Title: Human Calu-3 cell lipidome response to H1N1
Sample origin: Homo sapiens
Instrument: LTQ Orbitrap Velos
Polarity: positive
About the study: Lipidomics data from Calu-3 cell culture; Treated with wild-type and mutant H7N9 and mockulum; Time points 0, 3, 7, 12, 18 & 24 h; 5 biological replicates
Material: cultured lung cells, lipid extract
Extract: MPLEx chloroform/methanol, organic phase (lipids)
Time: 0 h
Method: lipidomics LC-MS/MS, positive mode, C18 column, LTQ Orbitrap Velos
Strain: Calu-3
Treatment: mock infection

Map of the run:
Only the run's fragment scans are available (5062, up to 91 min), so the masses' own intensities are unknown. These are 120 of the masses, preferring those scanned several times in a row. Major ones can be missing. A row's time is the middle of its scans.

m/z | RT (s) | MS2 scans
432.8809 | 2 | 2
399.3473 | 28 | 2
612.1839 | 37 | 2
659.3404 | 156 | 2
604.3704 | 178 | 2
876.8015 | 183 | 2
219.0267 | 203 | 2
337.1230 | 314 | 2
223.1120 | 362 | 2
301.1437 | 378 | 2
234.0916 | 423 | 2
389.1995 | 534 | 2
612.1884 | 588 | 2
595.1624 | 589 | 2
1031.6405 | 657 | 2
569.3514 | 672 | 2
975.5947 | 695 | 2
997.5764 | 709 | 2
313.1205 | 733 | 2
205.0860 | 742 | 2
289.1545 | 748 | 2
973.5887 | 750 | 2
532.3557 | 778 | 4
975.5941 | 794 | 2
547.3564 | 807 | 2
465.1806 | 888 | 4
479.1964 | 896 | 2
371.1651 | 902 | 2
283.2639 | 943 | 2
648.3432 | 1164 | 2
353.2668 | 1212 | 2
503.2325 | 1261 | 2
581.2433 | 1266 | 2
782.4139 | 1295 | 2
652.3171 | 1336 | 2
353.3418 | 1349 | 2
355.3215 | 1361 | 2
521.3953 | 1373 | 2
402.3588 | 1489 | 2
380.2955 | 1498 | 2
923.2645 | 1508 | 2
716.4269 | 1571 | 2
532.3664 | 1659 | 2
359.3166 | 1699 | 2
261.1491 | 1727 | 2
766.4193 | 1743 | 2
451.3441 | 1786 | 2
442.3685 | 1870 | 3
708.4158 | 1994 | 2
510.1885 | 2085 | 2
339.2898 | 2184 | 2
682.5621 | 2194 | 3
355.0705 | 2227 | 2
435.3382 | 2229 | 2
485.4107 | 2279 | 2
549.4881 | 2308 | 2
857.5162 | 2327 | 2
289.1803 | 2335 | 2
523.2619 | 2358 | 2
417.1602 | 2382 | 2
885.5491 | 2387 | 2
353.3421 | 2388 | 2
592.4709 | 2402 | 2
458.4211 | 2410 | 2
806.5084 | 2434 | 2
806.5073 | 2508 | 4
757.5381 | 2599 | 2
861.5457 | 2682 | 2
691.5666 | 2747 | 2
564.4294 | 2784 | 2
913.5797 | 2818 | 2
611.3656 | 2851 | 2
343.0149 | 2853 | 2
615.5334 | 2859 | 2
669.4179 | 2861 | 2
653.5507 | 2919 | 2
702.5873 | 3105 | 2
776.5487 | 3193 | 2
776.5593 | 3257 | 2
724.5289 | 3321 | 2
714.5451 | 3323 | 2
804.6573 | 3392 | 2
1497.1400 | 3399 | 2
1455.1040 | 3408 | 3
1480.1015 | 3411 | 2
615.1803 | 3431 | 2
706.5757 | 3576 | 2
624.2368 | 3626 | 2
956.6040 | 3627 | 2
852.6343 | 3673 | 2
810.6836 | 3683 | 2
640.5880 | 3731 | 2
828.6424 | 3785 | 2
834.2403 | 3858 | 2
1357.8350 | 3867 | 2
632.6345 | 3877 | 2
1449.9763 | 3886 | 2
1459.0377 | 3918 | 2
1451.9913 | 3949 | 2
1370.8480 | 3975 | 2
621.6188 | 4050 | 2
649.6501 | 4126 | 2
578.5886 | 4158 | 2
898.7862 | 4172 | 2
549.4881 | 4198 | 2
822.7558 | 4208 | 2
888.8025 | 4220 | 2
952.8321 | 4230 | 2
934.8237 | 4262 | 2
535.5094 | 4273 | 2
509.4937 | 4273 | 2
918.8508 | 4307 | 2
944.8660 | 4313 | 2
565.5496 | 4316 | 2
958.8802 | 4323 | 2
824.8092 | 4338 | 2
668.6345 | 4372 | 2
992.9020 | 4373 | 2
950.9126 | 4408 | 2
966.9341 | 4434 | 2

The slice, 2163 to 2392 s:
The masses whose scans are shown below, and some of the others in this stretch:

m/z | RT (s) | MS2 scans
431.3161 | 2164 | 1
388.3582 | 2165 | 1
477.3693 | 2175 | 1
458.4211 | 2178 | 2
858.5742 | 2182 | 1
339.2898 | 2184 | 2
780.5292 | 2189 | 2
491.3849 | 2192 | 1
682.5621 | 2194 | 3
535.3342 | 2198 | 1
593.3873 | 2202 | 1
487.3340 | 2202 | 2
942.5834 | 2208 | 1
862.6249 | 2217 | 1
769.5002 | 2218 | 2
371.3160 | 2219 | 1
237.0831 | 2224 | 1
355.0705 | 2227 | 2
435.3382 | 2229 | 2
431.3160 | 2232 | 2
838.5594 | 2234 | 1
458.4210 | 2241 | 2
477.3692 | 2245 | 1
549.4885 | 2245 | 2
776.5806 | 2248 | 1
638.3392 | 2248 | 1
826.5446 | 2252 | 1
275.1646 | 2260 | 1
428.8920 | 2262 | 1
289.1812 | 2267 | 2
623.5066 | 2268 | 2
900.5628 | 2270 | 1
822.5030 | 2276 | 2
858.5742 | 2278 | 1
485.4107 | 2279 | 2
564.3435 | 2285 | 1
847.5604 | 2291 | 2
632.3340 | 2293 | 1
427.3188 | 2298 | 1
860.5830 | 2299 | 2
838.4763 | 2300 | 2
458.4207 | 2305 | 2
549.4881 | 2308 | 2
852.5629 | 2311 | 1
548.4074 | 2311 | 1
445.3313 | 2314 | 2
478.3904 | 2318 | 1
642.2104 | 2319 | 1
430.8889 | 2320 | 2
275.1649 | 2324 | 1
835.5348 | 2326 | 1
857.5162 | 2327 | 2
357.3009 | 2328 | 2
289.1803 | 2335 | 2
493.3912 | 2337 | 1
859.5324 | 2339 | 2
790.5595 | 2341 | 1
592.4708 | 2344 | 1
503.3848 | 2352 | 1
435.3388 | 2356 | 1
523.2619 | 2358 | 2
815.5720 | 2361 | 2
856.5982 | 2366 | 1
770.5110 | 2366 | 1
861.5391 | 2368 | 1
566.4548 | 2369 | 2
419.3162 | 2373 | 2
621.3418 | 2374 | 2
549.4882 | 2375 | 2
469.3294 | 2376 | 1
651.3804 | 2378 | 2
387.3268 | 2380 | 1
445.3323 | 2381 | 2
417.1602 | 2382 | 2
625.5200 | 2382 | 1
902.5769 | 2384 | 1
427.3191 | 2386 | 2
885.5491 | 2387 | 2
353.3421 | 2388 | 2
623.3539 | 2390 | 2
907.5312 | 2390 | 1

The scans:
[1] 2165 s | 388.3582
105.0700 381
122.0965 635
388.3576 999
[M+H]+ of C26H45NO; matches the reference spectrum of CCCCCCCCCCCCCCCCCC(=O)NCCc1ccccc1. Branching and double-bond position are not determined by this spectrum.
Peak formulas, by exact mass: 105.0700 = C8H9+; 122.0965 = C8H12N+; 388.3576 = C26H46NO+ (precursor)

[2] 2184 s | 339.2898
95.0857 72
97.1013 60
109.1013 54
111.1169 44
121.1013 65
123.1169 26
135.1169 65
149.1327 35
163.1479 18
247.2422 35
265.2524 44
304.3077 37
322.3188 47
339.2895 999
The ion is C21H39O3+.
Peak formulas, by exact mass: 95.0857 = C7H11+; 97.1013 = C7H13+; 109.1013 = C8H13+; 111.1169 = C8H15+; 121.1013 = C9H13+; 123.1169 = C9H15+; 135.1169 = C10H15+; 149.1327 = C11H17+; 163.1479 = C12H19+; 247.2422 = C18H31+ loss of C3H8O3; 265.2524 = C18H33O+ loss of C3H6O2; 339.2895 = C21H39O3+ (precursor)

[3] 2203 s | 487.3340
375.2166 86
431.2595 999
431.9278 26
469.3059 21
The ion is C30H48O3P+. This scan alone may not settle the call. Some main peaks are unassigned, so the spectrum may be mixed.

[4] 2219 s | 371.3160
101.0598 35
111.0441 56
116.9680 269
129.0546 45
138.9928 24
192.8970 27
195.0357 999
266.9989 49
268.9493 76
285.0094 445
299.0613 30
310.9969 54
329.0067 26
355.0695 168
Ion formula probably C22H43O4+. Some main peaks are unassigned, so the spectrum may be mixed.

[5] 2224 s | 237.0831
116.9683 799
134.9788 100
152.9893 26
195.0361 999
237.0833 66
Likely inorganic or metal-containing ion.

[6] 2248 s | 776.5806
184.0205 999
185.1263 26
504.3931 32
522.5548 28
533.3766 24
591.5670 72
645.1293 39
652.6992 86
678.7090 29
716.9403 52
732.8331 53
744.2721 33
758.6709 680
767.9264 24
Ion formula probably C42H83NO9P+.

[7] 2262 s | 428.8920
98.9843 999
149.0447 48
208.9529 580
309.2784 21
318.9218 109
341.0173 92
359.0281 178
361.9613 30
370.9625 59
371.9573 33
Likely Tris(1,3-dichloro-2-propyl) phosphate, O=P(OC(CCl)CCl)(OC(CCl)CCl)OC(CCl)CCl or a close isomer (C9H15Cl6O4P, [M+H]+). Class: Organic phosphoric acids and derivatives.
Candidates for C9H15Cl6O4P [M+H]+, with the chance of each: Tris(1,3-dichloro-2-propyl) phosphate, O=P(OC(CCl)CCl)(OC(CCl)CCl)OC(CCl)CCl, p=0.40; not listed, p=0.60
Peak formulas, by exact mass: 208.9529 = C3H8Cl2O4P+

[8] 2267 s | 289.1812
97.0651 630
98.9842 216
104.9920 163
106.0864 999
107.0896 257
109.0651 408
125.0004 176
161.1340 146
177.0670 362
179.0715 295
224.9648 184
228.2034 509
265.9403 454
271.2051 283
Small ions: 109.0651 C7H9O+, 97.0651 C6H9O+.

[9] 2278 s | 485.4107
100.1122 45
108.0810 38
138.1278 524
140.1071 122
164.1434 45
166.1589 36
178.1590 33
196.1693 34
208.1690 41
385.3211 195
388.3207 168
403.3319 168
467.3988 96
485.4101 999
Ion formula probably C31H53N2O2+.
Peak formulas, by exact mass: 100.1122 = C6H14N+; 108.0810 = C7H10N+; 138.1278 = C9H16N+; 140.1071 = C8H14NO+; 164.1434 = C11H18N+; 166.1589 = C11H20N+; 178.1590 = C12H20N+; 196.1693 = C12H22NO+; 208.1690 = C13H22NO+; 385.3211 = C25H41N2O+; 388.3207 = C25H42NO2+ loss of C6H11N; 403.3319 = C25H43N2O2+ loss of C6H10; 467.3988 = C31H51N2O+ loss of H2O; 485.4101 = C31H53N2O2+ (precursor)

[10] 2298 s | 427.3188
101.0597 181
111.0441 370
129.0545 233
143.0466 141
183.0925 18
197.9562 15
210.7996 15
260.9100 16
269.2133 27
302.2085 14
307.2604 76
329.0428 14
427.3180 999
Tentative formulas, best first: C26H44NaO3+, score 0.48. Small ions: 111.0441 C6H7O2+, 101.0597 C5H9O2+.

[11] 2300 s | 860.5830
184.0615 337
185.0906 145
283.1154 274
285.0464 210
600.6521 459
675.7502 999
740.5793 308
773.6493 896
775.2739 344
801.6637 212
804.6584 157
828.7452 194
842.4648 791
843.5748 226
Ion formula probably C49H83NO9P+. This scan alone may not settle the call. Some main peaks are unassigned, so the spectrum may be mixed.

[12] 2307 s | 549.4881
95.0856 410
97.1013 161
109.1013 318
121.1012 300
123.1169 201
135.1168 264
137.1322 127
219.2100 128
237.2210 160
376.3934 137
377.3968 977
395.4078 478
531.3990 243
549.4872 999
The ion is C35H65O4+.
Peak formulas, by exact mass: 95.0856 = C7H11+; 97.1013 = C7H13+; 109.1013 = C8H13+; 121.1012 = C9H13+; 123.1169 = C9H15+; 135.1168 = C10H15+; 137.1322 = C10H17+; 219.2100 = C16H27+; 237.2210 = C16H29O+; 549.4872 = C35H65O4+ (precursor)

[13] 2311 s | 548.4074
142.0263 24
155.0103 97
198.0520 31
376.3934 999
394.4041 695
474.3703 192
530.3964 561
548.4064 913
Level 3: related to LPE O-18:2, with +C6H12 (+84.0939 Da). Ion C29H59NO6P+, neutral C29H58NO6P. Most simply C6H12 more (longer chain), position undetermined. Treat the relationship as a lead only.
Peak formulas, by exact mass: 142.0263 = C2H9NO4P+; 155.0103 = C3H8O5P+; 376.3934 = C26H50N+; 394.4041 = C26H52NO+; 474.3703 = C26H53NO4P+ loss of C3H6O2; 530.3964 = C29H57NO5P+ loss of H2O; 548.4064 = C29H59NO6P+ (precursor)

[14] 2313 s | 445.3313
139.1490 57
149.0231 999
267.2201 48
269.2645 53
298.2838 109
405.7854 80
Likely formula C28H44O4 ([M+H]+, ion C28H45O4+). This scan alone may not settle the call.
Peak formulas, by exact mass: 139.1490 = C10H19+; 149.0231 = C8H5O3+

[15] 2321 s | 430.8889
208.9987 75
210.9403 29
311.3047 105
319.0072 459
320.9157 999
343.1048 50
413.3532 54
Likely inorganic or metal-containing ion. This scan alone may not settle the call.

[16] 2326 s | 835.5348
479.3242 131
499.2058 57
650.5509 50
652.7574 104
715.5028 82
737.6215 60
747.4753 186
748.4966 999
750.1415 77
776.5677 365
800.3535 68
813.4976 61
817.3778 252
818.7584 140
The ion is C43H80O13P+. Another ion of the same compound would help confirm this.

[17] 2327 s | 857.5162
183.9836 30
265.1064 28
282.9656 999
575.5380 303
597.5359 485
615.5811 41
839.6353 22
The ion is C43H79NaO13P+. This scan alone may not settle the call.

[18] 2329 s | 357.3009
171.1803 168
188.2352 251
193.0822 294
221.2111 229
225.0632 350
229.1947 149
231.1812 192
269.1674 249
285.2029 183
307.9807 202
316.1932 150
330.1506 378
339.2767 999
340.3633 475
Ion formula probably C21H41O4+. This scan alone may not settle the call.

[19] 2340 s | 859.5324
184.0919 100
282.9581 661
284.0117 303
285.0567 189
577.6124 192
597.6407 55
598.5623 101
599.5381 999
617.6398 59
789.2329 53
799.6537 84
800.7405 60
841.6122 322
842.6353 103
Ion formula probably C45H80O13P+. This scan alone may not settle the call.

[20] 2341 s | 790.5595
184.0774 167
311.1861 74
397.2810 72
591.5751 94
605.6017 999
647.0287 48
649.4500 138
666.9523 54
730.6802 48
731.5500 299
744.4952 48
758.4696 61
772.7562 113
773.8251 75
Ion formula probably C42H81NO10P+. Class: Glycerophospholipids.
Peak formulas, by exact mass: 311.1861 = C17H27O5+

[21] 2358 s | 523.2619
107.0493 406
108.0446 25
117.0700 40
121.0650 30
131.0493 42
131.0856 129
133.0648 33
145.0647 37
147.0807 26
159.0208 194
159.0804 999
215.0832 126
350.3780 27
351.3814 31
Small ions: 131.0856 C10H11+, 107.0493 C7H7O+.

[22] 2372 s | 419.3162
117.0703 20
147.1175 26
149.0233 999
Likely formula C26H42O4 ([M+H]+, ion C26H43O4+). Class: Benzene and substituted derivatives.
Candidates for C26H42O4 [M+H]+, with the chance of each: Diisononyl phthalate, CC(C)CCCCCCOC(=O)c1ccccc1C(=O)OCCCCCCC(C)C, p=0.13; Octyl decyl phthalate, CCCCCCCCCCOC(=O)c1ccccc1C(=O)OCCCCCCCC, p=0.06; 1-O-dodecyl 2-O-(4-methylpentyl) benzene-1,2-dicarboxylate, CCCCCCCCCCCCOC(=O)c1ccccc1C(=O)OCCCC(C)C, p=0.05; Dinonyl phthalate, CCCCCCCCCOC(=O)c1ccccc1C(=O)OCCCCCCCCC, p=0.04; Di(2-nonyl) phthalate, CCCCCCCC(C)OC(=O)c1ccccc1C(=O)OC(C)CCCCCCC, p=0.03; not listed, p=0.69
Peak formulas, by exact mass: 149.0233 = C8H5O3+

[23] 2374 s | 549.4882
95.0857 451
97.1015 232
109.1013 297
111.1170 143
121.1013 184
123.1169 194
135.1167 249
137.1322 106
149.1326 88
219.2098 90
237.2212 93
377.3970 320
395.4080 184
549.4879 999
Likely formula C35H66O5 ([M+H-H2O]+, ion C35H65O4+).
Peak formulas, by exact mass: 95.0857 = C7H11+; 97.1015 = C7H13+; 109.1013 = C8H13+; 111.1170 = C8H15+; 121.1013 = C9H13+; 123.1169 = C9H15+; 135.1167 = C10H15+; 137.1322 = C10H17+; 149.1326 = C11H17+; 237.2212 = C16H29O+; 549.4879 = C35H65O4+ (precursor)

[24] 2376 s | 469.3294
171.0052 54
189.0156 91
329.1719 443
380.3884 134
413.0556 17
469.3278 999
Likely formula C28H46O4 ([M+Na]+, ion C28H46NaO4+). Class: Benzene and substituted derivatives.
Candidates for C28H46O4 [M+Na]+, with the chance of each: bis(3-ethyl-2-methylheptan-2-yl) benzene-1,2-dicarboxylate, CCCCC(CC)C(C)(C)OC(=O)c1ccccc1C(=O)OC(C)(C)C(CC)CCCC, p=0.18; Didecyl phthalate, CCCCCCCCCCOC(=O)c1ccccc1C(=O)OCCCCCCCCCC, p=0.08; bis(5-methyl-2-propan-2-ylhexyl) benzene-1,2-dicarboxylate, CC(C)CCC(COC(=O)c1ccccc1C(=O)OCC(CCC(C)C)C(C)C)C(C)C, p=0.06; bis(2-propylheptyl) benzene-1,2-dicarboxylate, CCCCCC(CCC)COC(=O)c1ccccc1C(=O)OCC(CCC)CCCCC, p=0.04; not listed, p=0.64
Peak formulas, by exact mass: 189.0156 = C8H6NaO4+; 329.1719 = C18H26NaO4+; 469.3278 = C28H46NaO4+ (precursor)

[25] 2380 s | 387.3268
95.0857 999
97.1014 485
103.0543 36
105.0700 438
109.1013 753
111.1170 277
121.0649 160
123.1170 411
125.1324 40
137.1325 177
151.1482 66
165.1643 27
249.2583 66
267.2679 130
The ion is C26H43O2+.
Peak formulas, by exact mass: 95.0857 = C7H11+; 97.1014 = C7H13+; 105.0700 = C8H9+; 109.1013 = C8H13+; 111.1170 = C8H15+; 121.0649 = C8H9O+; 123.1170 = C9H15+; 125.1324 = C9H17+; 137.1325 = C10H17+; 151.1482 = C11H19+; 249.2583 = C18H33+; 267.2679 = C18H35O+

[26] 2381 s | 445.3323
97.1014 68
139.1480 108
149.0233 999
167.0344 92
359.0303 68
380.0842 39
Likely formula C28H44O4 ([M+H]+, ion C28H45O4+).
Candidates for C28H44O4 [M+H]+, with the chance of each: CCCCCCC=CCCOC(=O)c1ccccc1C(=O)OCCCCCCCCCC (in silico), p=0.11; not listed, p=0.89
Peak formulas, by exact mass: 97.1014 = C7H13+; 139.1480 = C10H19+; 149.0233 = C8H5O3+; 167.0344 = C8H7O4+

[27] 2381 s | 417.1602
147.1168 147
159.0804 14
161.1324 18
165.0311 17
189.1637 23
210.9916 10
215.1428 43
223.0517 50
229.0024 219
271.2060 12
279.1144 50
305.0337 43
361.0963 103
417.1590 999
[M+H]+ of C19H30O6P2; a weak lead is CC(C)(C)c1ccc(OP2OCC3(COP(O)OC3)CO2)c(C(C)(C)C)c1 or something close to it.
Candidates for C19H30O6P2 [M+H]+, with the chance of each: CC(C)(C)c1ccc(OP2OCC3(COP(O)OC3)CO2)c(C(C)(C)C)c1, p=0.35; not listed, p=0.65
Peak formulas, by exact mass: 147.1168 = C11H15+; 159.0804 = C11H11O+; 161.1324 = C12H17+; 189.1637 = C14H21+; 210.9916 = C5H9O5P2+; 215.1428 = C15H19O+; 223.0517 = C11H12O3P+; 229.0024 = C5H11O6P2+; 279.1144 = C15H20O3P+; 305.0337 = C11H15O6P2+; 361.0963 = C15H23O6P2+ loss of C4H8; 417.1590 = C19H31O6P2+ (precursor)

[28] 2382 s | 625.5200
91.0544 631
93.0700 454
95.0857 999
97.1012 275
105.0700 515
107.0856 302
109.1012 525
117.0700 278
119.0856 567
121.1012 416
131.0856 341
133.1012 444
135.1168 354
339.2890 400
Likely formula C41H70O5 ([M+H-H2O]+, ion C41H69O4+). Class: Glycerolipids.
Peak formulas, by exact mass: 91.0544 = C7H7+; 93.0700 = C7H9+; 95.0857 = C7H11+; 97.1012 = C7H13+; 105.0700 = C8H9+; 107.0856 = C8H11+; 109.1012 = C8H13+; 117.0700 = C9H9+; 119.0856 = C9H11+; 121.1012 = C9H13+; 131.0856 = C10H11+; 133.1012 = C10H13+; 135.1168 = C10H15+; 339.2890 = C21H39O3+

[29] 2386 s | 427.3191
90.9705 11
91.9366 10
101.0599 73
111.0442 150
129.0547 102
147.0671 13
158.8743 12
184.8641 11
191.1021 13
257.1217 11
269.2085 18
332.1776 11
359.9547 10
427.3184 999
Small ions: 129.0547 C6H9O3+, 111.0442 C6H7O2+, 101.0599 C5H9O2+.

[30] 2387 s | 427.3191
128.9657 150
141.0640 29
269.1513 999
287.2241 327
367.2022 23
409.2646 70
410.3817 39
Unassigned.

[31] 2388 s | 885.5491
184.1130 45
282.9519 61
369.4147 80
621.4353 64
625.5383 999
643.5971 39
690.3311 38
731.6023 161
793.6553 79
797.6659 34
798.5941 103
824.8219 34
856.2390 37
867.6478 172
Lipid PI 38:5 (C47H81O13P, [M+H]+); chains and positions are not fixed. Another ion of the same compound would help confirm this.
Peak formulas, by exact mass: 621.4353 = C36H61O8+; 625.5383 = C38H73O6+

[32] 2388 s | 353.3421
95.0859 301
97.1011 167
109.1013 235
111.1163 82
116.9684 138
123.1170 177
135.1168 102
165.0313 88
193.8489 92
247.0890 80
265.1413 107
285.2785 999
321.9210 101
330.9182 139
Likely formula C23H44O2 ([M+H]+, ion C23H45O2+).
Peak formulas, by exact mass: 95.0859 = C7H11+; 97.1011 = C7H13+; 109.1013 = C8H13+; 111.1163 = C8H15+; 123.1170 = C9H15+; 135.1168 = C10H15+; 285.2785 = C18H37O2+ loss of C5H8

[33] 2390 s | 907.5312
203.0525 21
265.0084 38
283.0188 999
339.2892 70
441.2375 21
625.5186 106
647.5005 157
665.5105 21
Elutes with scan 31, and together they fit one molecule, C47H81O13P, as [M+H]+ there and [M+Na]+ here. The ion is then C47H81NaO13P+.
Peak formulas, by exact mass: 283.0188 = C6H13NaO9P+; 339.2892 = C21H39O3+

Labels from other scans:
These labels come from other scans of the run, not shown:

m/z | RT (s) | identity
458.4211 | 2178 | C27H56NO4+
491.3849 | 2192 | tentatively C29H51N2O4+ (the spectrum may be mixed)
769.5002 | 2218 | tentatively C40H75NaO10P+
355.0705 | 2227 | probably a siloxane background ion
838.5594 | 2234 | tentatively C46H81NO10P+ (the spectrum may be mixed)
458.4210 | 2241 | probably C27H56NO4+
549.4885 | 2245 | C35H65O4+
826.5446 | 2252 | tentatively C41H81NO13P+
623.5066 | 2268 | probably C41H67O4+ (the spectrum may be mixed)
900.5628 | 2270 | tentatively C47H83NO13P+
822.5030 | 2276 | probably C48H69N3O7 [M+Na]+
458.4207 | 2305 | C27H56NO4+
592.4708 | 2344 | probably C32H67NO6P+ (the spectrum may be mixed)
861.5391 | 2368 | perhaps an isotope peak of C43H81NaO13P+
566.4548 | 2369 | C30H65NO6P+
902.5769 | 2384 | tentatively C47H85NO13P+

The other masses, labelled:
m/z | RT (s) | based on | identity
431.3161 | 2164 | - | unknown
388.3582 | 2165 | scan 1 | putatively CCCCCCCCCCCCCCCCCC(=O)NCCc1ccccc1 or an isomer, C26H45NO [M+H]+
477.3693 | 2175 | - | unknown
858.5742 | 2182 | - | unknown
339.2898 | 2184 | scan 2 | C21H39O3+
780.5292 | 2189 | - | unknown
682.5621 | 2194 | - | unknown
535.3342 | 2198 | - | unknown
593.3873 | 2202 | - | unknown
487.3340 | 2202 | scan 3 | probably C30H48O3P+ (the spectrum may be mixed)
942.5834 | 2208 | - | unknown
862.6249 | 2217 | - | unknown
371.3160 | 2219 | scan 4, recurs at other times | tentatively C22H43O4+ (the spectrum may be mixed) (perhaps background, or a peak's tail)
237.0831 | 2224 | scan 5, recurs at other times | probably an inorganic or metal-containing ion (perhaps background, or a peak's tail)
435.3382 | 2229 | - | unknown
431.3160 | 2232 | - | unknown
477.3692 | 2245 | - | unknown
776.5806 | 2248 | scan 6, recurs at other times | tentatively C42H83NO9P+ (perhaps background, or a peak's tail)
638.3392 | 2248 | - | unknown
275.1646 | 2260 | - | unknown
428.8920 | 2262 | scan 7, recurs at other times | likely Tris(1,3-dichloro-2-propyl) phosphate or an isomer, C9H15Cl6O4P [M+H]+, usually a lab contaminant (perhaps background, or a peak's tail)
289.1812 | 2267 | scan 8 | unknown
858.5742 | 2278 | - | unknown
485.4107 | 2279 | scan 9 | tentatively C31H53N2O2+
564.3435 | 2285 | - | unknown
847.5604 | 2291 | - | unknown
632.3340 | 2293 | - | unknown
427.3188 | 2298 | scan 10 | unknown
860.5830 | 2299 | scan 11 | tentatively C49H83NO9P+ (the spectrum may be mixed)
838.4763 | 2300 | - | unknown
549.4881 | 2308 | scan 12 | C35H65O4+
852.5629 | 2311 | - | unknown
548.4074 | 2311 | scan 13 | C29H59NO6P+
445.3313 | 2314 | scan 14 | probably C28H44O4 [M+H]+
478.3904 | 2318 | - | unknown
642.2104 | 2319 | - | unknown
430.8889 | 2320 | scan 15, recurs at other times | probably an inorganic or metal-containing ion (perhaps background, or a peak's tail)
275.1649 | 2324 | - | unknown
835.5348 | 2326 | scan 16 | probably C43H80O13P+
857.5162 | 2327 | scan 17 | probably C43H79NaO13P+
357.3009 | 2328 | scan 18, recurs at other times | tentatively C21H41O4+ (perhaps background, or a peak's tail)
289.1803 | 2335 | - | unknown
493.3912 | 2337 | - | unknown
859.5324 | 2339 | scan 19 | tentatively C45H80O13P+
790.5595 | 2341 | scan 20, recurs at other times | tentatively C42H81NO10P+ (perhaps background, or a peak's tail)
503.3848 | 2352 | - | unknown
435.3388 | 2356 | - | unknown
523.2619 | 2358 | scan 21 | unknown
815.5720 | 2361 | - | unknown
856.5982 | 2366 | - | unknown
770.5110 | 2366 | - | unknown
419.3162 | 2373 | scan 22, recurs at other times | probably C26H42O4 [M+H]+ (perhaps background, or a peak's tail)
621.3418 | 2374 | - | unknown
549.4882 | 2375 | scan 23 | probably C35H66O5 [M+H-H2O]+
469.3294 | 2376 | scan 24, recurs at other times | probably C28H46O4 [M+Na]+ (perhaps background, or a peak's tail)
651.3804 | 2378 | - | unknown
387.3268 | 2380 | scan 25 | C26H43O2+
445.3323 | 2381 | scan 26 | probably C28H44O4 [M+H]+
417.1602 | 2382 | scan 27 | tentatively CC(C)(C)c1ccc(OP2OCC3(COP(O)OC3)CO2)c(C(C)(C)C)c1 or an isomer, C19H30O6P2 [M+H]+, usually a lab contaminant
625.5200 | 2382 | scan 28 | probably C41H70O5 [M+H-H2O]+
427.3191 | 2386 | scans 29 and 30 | unknown
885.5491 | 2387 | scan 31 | likely PI 38:5, C47H81O13P [M+H]+
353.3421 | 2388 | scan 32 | probably C23H44O2 [M+H]+
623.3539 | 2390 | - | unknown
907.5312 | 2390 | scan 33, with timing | probably [M+Na]+ of the molecule that gives 885.5491 (likely PI 38:5)

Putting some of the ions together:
- At 2387 s, 2 masses probably come from one molecule, likely PI 38:5 (C47H81O13P): 885.5491 [M+H]+ and 907.5312 [M+Na]+.